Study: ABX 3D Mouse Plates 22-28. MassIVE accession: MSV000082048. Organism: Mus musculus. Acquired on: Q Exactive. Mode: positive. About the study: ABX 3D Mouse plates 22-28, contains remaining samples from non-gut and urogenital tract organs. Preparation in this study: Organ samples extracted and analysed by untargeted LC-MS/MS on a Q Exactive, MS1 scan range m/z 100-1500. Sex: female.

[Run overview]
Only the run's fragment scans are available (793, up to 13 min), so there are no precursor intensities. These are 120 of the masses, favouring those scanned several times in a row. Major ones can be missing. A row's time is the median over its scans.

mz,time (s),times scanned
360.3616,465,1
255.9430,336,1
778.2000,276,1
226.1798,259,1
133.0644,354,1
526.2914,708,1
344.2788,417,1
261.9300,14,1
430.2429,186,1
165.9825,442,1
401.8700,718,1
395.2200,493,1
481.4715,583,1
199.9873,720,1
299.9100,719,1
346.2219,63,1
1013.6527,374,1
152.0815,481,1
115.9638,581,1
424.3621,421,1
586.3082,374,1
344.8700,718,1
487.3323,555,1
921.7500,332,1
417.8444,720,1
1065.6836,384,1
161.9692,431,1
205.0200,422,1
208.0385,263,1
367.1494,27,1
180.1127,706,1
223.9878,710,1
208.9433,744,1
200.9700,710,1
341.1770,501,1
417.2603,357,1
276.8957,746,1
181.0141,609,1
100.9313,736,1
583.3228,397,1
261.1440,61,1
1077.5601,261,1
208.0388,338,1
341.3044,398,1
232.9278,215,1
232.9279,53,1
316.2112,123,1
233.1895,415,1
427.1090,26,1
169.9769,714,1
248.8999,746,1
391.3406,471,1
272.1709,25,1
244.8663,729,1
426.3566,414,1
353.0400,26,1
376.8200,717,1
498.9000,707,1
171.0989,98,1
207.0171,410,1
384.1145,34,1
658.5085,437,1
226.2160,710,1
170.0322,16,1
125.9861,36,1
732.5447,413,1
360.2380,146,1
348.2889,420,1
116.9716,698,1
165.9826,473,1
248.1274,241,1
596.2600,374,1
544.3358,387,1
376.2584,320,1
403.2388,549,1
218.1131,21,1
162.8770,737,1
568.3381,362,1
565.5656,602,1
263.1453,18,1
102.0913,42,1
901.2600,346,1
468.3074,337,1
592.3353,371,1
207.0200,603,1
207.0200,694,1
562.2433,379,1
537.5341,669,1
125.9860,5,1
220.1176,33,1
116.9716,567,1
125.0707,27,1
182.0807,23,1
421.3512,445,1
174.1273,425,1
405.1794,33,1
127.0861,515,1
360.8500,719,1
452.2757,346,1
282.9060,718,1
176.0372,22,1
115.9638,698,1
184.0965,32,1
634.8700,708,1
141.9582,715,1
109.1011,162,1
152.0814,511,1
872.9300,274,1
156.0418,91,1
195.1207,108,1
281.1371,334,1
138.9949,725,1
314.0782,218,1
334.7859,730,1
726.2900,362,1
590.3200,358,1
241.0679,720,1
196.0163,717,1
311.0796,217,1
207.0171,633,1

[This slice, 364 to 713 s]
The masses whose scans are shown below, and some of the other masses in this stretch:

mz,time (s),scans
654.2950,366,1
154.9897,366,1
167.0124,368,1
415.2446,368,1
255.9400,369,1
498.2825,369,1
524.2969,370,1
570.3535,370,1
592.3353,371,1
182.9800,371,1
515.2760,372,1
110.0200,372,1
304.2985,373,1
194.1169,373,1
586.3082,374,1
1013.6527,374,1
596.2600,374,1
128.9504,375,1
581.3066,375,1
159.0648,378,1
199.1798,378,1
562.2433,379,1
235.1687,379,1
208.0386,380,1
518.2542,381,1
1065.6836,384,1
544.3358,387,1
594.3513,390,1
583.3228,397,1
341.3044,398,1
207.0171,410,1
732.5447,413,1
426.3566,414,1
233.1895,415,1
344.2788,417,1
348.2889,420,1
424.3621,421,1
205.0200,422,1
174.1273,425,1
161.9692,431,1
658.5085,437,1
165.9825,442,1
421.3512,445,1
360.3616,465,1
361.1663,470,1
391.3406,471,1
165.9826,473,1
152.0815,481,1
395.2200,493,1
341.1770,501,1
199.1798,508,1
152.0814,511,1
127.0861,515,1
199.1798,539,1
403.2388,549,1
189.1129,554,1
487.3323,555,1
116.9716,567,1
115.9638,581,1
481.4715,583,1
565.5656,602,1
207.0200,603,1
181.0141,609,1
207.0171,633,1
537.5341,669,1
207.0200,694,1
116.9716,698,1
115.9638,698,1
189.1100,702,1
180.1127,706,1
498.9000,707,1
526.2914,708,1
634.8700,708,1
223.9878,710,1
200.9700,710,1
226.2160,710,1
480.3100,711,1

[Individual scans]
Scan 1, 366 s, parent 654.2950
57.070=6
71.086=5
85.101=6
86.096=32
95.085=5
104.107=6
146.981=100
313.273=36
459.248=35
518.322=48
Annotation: Low-mass fragments fit 104.107 C5H14NO+, 95.085 C7H11+, 86.096 C5H12N+, 85.101 C6H13+, 71.086 C5H11+, 57.070 C4H9+.

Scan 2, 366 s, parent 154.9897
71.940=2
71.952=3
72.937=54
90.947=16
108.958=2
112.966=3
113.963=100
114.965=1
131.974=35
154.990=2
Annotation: Likely inorganic or metal-containing ion.

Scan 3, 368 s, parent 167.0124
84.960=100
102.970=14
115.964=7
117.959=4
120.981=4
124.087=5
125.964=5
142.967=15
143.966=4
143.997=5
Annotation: Likely inorganic or metal-containing ion.

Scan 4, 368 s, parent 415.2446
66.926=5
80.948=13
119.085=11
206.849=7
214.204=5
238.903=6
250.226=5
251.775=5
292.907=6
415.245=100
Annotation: Best ion formula, uncertain: C23H36NaO5+. A better scan would help confirm this.

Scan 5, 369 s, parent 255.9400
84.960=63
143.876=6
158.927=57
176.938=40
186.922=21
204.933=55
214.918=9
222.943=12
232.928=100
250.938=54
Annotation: Likely inorganic or metal-containing ion.

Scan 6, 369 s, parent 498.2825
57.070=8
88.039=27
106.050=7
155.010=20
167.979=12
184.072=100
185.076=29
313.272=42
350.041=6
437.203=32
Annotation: A weak lead: LPS 16:0, C22H44NO9P, [M+H]+.
Peak assignments: 57.070 C4H9+ | 88.039 C3H6NO2+ | 106.050 C3H8NO3+ | 155.010 C3H8O5P+ | 184.072 C5H15NO4P+ | 313.272 C19H37O3+ (loss of C3H8NO6P)

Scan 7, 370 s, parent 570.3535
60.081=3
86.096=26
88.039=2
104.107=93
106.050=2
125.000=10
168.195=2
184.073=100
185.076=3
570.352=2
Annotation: [M+H]+ of LPC 22:5, C30H52NO7P (rule-based lipid annotation). The chain is known only by its carbons and double bonds.
Peak assignments: 86.096 C5H12N+ | 104.107 C5H14NO+ | 125.000 C2H6O4P+ | 184.073 C5H15NO4P+ | 570.352 precursor

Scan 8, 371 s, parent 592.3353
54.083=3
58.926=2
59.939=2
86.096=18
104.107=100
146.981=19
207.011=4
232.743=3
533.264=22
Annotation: Appears at about the same time as scan 7, and the two masses fit one molecule, C30H52NO7P, as [M+H]+ there and [M+Na]+ here. A weak lead: LPC 22:5, C30H52NO7P, [M+Na]+.
Peak assignments: 86.096 C5H12N+ | 104.107 C5H14NO+ | 146.981 C2H5NaO4P+ | 533.264 C27H43NaO7P+ (loss of C3H9N)

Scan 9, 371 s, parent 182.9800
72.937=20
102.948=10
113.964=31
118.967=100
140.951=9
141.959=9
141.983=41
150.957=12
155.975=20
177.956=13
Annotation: Likely inorganic or metal-containing ion.

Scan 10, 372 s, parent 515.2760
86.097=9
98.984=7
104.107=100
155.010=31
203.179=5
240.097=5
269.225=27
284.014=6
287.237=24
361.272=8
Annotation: Best ion formula, uncertain: C26H44O8P+. A better scan would help confirm this. Some main peaks are unassigned, so the spectrum may be mixed.

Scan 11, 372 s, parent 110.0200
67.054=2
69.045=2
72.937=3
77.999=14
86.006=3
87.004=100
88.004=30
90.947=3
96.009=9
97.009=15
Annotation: Likely inorganic or metal-containing ion. A better scan would help confirm this.

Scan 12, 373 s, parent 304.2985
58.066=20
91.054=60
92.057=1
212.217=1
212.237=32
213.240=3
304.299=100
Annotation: Likely Benzododecinium, CCCCCCCCCCCC[N+](C)(C)Cc1ccccc1 or a close isomer (C21H38N, [M]+). Class: Benzene and substituted derivatives.
Peak assignments: 58.066 C3H8N+ | 91.054 C7H7+ | 212.237 C14H30N+ (loss of C7H8) | 304.299 precursor

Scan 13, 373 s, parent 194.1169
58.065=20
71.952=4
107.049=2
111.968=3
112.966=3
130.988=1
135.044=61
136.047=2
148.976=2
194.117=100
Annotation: Tentatively (4-carboxyphenyl)methyl-trimethylazanium, C[N+](C)(C)Cc1ccc(C(=O)O)cc1 (C11H16NO2, [M]+).
Peak assignments: 58.065 C3H8N+ (loss of C8H8O2) | 135.044 C8H7O2+ (loss of C3H9N) | 194.117 precursor
Chance of each structure for C11H16NO2 [M]+: (4-carboxyphenyl)methyl-trimethylazanium, C[N+](C)(C)Cc1ccc(C(=O)O)cc1 0.57 | (3-carboxyphenyl)methyl-trimethylazanium, C[N+](C)(C)Cc1cccc(C(=O)O)c1 0.06 | none of these 0.37

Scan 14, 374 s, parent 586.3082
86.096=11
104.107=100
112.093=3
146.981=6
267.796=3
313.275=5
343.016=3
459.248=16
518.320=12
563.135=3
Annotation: Low-mass fragments fit 104.107 C5H14NO+, 86.096 C5H12N+.

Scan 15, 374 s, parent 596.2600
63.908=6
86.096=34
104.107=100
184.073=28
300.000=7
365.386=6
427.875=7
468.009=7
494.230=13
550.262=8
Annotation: Low-mass fragments fit 104.107 C5H14NO+, 86.096 C5H12N+.

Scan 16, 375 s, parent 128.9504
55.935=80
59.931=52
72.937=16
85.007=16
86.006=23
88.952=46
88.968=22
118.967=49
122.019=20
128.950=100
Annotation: Likely inorganic or metal-containing ion.

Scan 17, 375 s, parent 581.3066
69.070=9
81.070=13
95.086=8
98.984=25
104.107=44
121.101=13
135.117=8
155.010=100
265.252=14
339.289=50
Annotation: A weak lead: LPI 18:1, C27H51O12P, [M+H-H2O]+.
Peak assignments: 69.070 C5H9+ | 81.070 C6H9+ | 95.086 C7H11+ | 98.984 H4O4P+ | 121.101 C9H13+ | 135.117 C10H15+ | 155.010 C3H8O5P+ | 265.252 C18H33O+ | 339.289 C21H39O3+

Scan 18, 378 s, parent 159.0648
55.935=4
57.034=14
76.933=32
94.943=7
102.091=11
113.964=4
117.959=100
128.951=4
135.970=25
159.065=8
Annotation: Best ion formula, uncertain: C7H11O4+. A better scan would help confirm this. Some main peaks are unassigned, so the spectrum may be mixed.

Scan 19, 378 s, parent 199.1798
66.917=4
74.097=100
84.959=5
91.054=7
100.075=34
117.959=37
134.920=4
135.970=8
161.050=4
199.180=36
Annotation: C11H23N2O+; most likely C11H22N2O as [M+H]+. No structure assigned. Class: Organic carbonic acids and derivatives.
Peak assignments: 74.097 C4H12N+ (loss of C7H11NO) | 91.054 C7H7+ | 100.075 C5H10NO+ (loss of C6H13N) | 199.180 precursor
Chance of each structure for C11H22N2O [M+H]+: 3-cyclohexyl-1,1-diethylurea, CCN(CC)C(=O)NC1CCCCC1 0.49 | none of these 0.51

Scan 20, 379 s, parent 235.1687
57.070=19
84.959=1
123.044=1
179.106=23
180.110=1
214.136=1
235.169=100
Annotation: Likely 3,5-Ditert-butyl-4-hydroxybenzaldehyde, CC(C)(C)c1cc(C=O)cc(C(C)(C)C)c1O (C15H22O2, [M+H]+).
Peak assignments: 57.070 C4H9+ from *C(C)(C)C | 123.044 C7H7O2+ (loss of C8H16) | 179.106 C11H15O2+ from *c1cc(C=O)cc(C(C)(C)C)c1O | 235.169 precursor
Chance of each structure for C15H22O2 [M+H]+: 3,5-Ditert-butyl-4-hydroxybenzaldehyde, CC(C)(C)c1cc(C=O)cc(C(C)(C)C)c1O 0.88 | 3,5-Di-tert-butylsalicylaldehyde, CC(C)(C)c1cc(C=O)c(O)c(C(C)(C)C)c1 0.06 | none of these 0.06

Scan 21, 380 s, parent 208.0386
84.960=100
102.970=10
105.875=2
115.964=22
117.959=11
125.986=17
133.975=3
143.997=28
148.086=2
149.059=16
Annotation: Likely calcium adduct ion: CaC7H10N3O2+.

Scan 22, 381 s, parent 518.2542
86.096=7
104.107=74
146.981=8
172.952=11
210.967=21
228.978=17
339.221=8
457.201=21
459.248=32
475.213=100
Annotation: Low-mass fragments fit 104.107 C5H14NO+, 86.096 C5H12N+.

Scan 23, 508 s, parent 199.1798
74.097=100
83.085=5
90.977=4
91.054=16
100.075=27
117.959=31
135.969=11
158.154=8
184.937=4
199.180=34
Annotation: C11H23N2O+; most likely C11H22N2O as [M+H]+. No structure assigned. Class: Organic carbonic acids and derivatives.
Peak assignments: 74.097 C4H12N+ (loss of C7H11NO) | 83.085 C6H11+ (loss of C5H12N2O) | 91.054 C7H7+ | 100.075 C5H10NO+ (loss of C6H13N) | 158.154 C9H20NO+ (loss of C2H3N) | 199.180 precursor
Chance of each structure for C11H22N2O [M+H]+: 3-cyclohexyl-1,1-diethylurea, CCN(CC)C(=O)NC1CCCCC1 0.38 | none of these 0.62

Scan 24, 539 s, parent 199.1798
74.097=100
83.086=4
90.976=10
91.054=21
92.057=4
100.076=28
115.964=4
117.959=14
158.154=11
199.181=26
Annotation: C11H23N2O+; most likely C11H22N2O as [M+H]+. No structure assigned. Class: Organic carbonic acids and derivatives.
Peak assignments: 74.097 C4H12N+ (loss of C7H11NO) | 91.054 C7H7+ | 100.076 C5H10NO+ (loss of C6H13N) | 158.154 C9H20NO+ (loss of C2H3N) | 199.181 precursor
Chance of each structure for C11H22N2O [M+H]+: 3-cyclohexyl-1,1-diethylurea, CCN(CC)C(=O)NC1CCCCC1 0.38 | none of these 0.62

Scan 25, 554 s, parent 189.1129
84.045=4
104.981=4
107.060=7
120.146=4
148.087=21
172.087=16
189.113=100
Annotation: Ion formula C10H13N4+; adduct and structure open.
Peak assignments: 107.060 C6H7N2+ (loss of C4H6N2) | 148.087 C8H10N3+ (loss of C2H3N) | 172.087 C10H10N3+ (loss of NH3) | 189.113 precursor

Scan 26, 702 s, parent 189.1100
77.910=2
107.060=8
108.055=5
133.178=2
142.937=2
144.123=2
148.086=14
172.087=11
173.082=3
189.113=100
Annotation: Ion formula C10H13N4+; adduct and structure open.
Peak assignments: 107.060 C6H7N2+ (loss of C4H6N2) | 108.055 C5H6N3+ (loss of C5H7N) | 148.086 C8H10N3+ (loss of C2H3N) | 172.087 C10H10N3+ (loss of NH3) | 173.082 C9H9N4+ (loss of CH4) | 189.113 precursor

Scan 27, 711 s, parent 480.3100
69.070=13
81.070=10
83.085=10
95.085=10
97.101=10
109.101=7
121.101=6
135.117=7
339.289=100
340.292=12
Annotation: Formula candidates: C30H42NO4+ 0.89. Under C30H42NO4+: assigned product ions: 135.117 C10H15+, 121.101 C9H13+, 109.101 C8H13+, 97.101 C7H13+, 95.085 C7H11+, 83.085 C6H11+, 81.070 C6H9+, 69.070 C5H9+.

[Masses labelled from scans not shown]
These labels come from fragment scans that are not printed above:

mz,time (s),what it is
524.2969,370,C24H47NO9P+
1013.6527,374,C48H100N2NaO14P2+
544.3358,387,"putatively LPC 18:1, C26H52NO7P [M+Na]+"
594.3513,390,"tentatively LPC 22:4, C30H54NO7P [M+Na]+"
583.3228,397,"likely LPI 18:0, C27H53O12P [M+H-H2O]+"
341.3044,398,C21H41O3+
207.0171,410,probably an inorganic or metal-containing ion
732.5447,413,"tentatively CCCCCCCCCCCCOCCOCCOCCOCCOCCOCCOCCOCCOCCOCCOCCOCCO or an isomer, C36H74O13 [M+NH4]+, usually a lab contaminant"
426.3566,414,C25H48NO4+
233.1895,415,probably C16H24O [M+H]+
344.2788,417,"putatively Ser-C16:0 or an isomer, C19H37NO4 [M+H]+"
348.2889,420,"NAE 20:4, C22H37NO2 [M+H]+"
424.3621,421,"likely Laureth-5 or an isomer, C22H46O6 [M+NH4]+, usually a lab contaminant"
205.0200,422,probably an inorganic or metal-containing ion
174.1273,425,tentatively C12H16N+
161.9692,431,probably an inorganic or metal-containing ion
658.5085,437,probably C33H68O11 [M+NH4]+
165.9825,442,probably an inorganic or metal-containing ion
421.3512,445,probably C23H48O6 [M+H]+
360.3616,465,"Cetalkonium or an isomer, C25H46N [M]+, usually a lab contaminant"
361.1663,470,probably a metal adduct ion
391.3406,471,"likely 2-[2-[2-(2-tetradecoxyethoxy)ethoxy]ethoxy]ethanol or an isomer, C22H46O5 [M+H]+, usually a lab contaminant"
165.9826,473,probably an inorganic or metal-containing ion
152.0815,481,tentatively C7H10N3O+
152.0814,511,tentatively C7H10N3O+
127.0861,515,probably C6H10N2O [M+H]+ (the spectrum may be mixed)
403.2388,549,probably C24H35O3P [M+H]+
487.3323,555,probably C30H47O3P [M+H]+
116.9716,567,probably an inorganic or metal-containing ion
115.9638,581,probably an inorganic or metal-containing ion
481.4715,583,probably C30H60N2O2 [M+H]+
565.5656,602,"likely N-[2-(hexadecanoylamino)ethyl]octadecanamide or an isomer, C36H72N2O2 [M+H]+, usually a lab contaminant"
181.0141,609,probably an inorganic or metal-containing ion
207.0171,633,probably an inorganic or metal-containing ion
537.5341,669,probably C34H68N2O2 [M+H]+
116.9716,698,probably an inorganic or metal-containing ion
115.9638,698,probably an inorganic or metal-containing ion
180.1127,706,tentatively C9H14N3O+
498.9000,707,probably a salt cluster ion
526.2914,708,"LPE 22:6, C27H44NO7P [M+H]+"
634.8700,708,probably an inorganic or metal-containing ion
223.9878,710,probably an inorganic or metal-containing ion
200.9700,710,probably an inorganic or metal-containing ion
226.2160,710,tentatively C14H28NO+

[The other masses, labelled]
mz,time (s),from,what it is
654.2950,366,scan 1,unassigned
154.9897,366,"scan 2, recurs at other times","probably an inorganic or metal-containing ion (perhaps background, or a peak's tail)"
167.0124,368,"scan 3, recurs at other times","probably an inorganic or metal-containing ion (perhaps background, or a peak's tail)"
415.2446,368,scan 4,tentatively C23H36NaO5+
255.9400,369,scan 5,probably an inorganic or metal-containing ion
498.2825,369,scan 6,"tentatively LPS 16:0, C22H44NO9P [M+H]+"
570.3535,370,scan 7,"LPC 22:5, C30H52NO7P [M+H]+"
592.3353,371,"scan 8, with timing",probably [M+Na]+ of the molecule that gives 570.3535 (LPC 22:5)
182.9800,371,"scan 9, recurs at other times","probably an inorganic or metal-containing ion (perhaps background, or a peak's tail)"
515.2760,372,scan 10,tentatively C26H44O8P+ (the spectrum may be mixed)
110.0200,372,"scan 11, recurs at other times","probably an inorganic or metal-containing ion (perhaps background, or a peak's tail)"
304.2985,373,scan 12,"likely Benzododecinium or an isomer, C21H38N [M]+, usually a lab contaminant"
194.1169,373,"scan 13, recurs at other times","tentatively (4-carboxyphenyl)methyl-trimethylazanium, C11H16NO2 [M]+, usually a lab contaminant (perhaps background, or a peak's tail)"
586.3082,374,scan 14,unassigned
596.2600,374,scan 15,unassigned
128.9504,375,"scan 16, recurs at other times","probably an inorganic or metal-containing ion (perhaps background, or a peak's tail)"
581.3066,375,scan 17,"tentatively LPI 18:1, C27H51O12P [M+H-H2O]+"
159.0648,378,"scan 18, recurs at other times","tentatively C7H11O4+ (the spectrum may be mixed) (perhaps background, or a peak's tail)"
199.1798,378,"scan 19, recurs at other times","probably C11H22N2O [M+H]+ (perhaps background, or a peak's tail)"
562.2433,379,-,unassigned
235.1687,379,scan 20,"likely 3,5-Ditert-butyl-4-hydroxybenzaldehyde, C15H22O2 [M+H]+, usually a lab contaminant"
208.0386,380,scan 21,probably a calcium adduct ion
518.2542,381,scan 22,unassigned
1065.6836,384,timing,probably [2M+Na]+ of the molecule that gives 544.3358 (putatively LPC 18:1)
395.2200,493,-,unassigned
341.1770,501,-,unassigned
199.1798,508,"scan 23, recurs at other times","probably C11H22N2O [M+H]+ (perhaps background, or a peak's tail)"
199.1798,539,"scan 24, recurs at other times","probably C11H22N2O [M+H]+ (perhaps background, or a peak's tail)"
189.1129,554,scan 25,C10H13N4+
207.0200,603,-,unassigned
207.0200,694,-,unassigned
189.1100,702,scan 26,C10H13N4+
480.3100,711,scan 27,unassigned

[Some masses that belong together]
- At 370 s, 2 masses probably come from one molecule, LPC 22:5 (C30H52NO7P): 570.3535 [M+H]+ and 592.3353 [M+Na]+.
- At 387 s, 2 masses probably come from one molecule, putatively LPC 18:1 (C26H52NO7P): 544.3358 [M+Na]+ and 1065.6836 [2M+Na]+.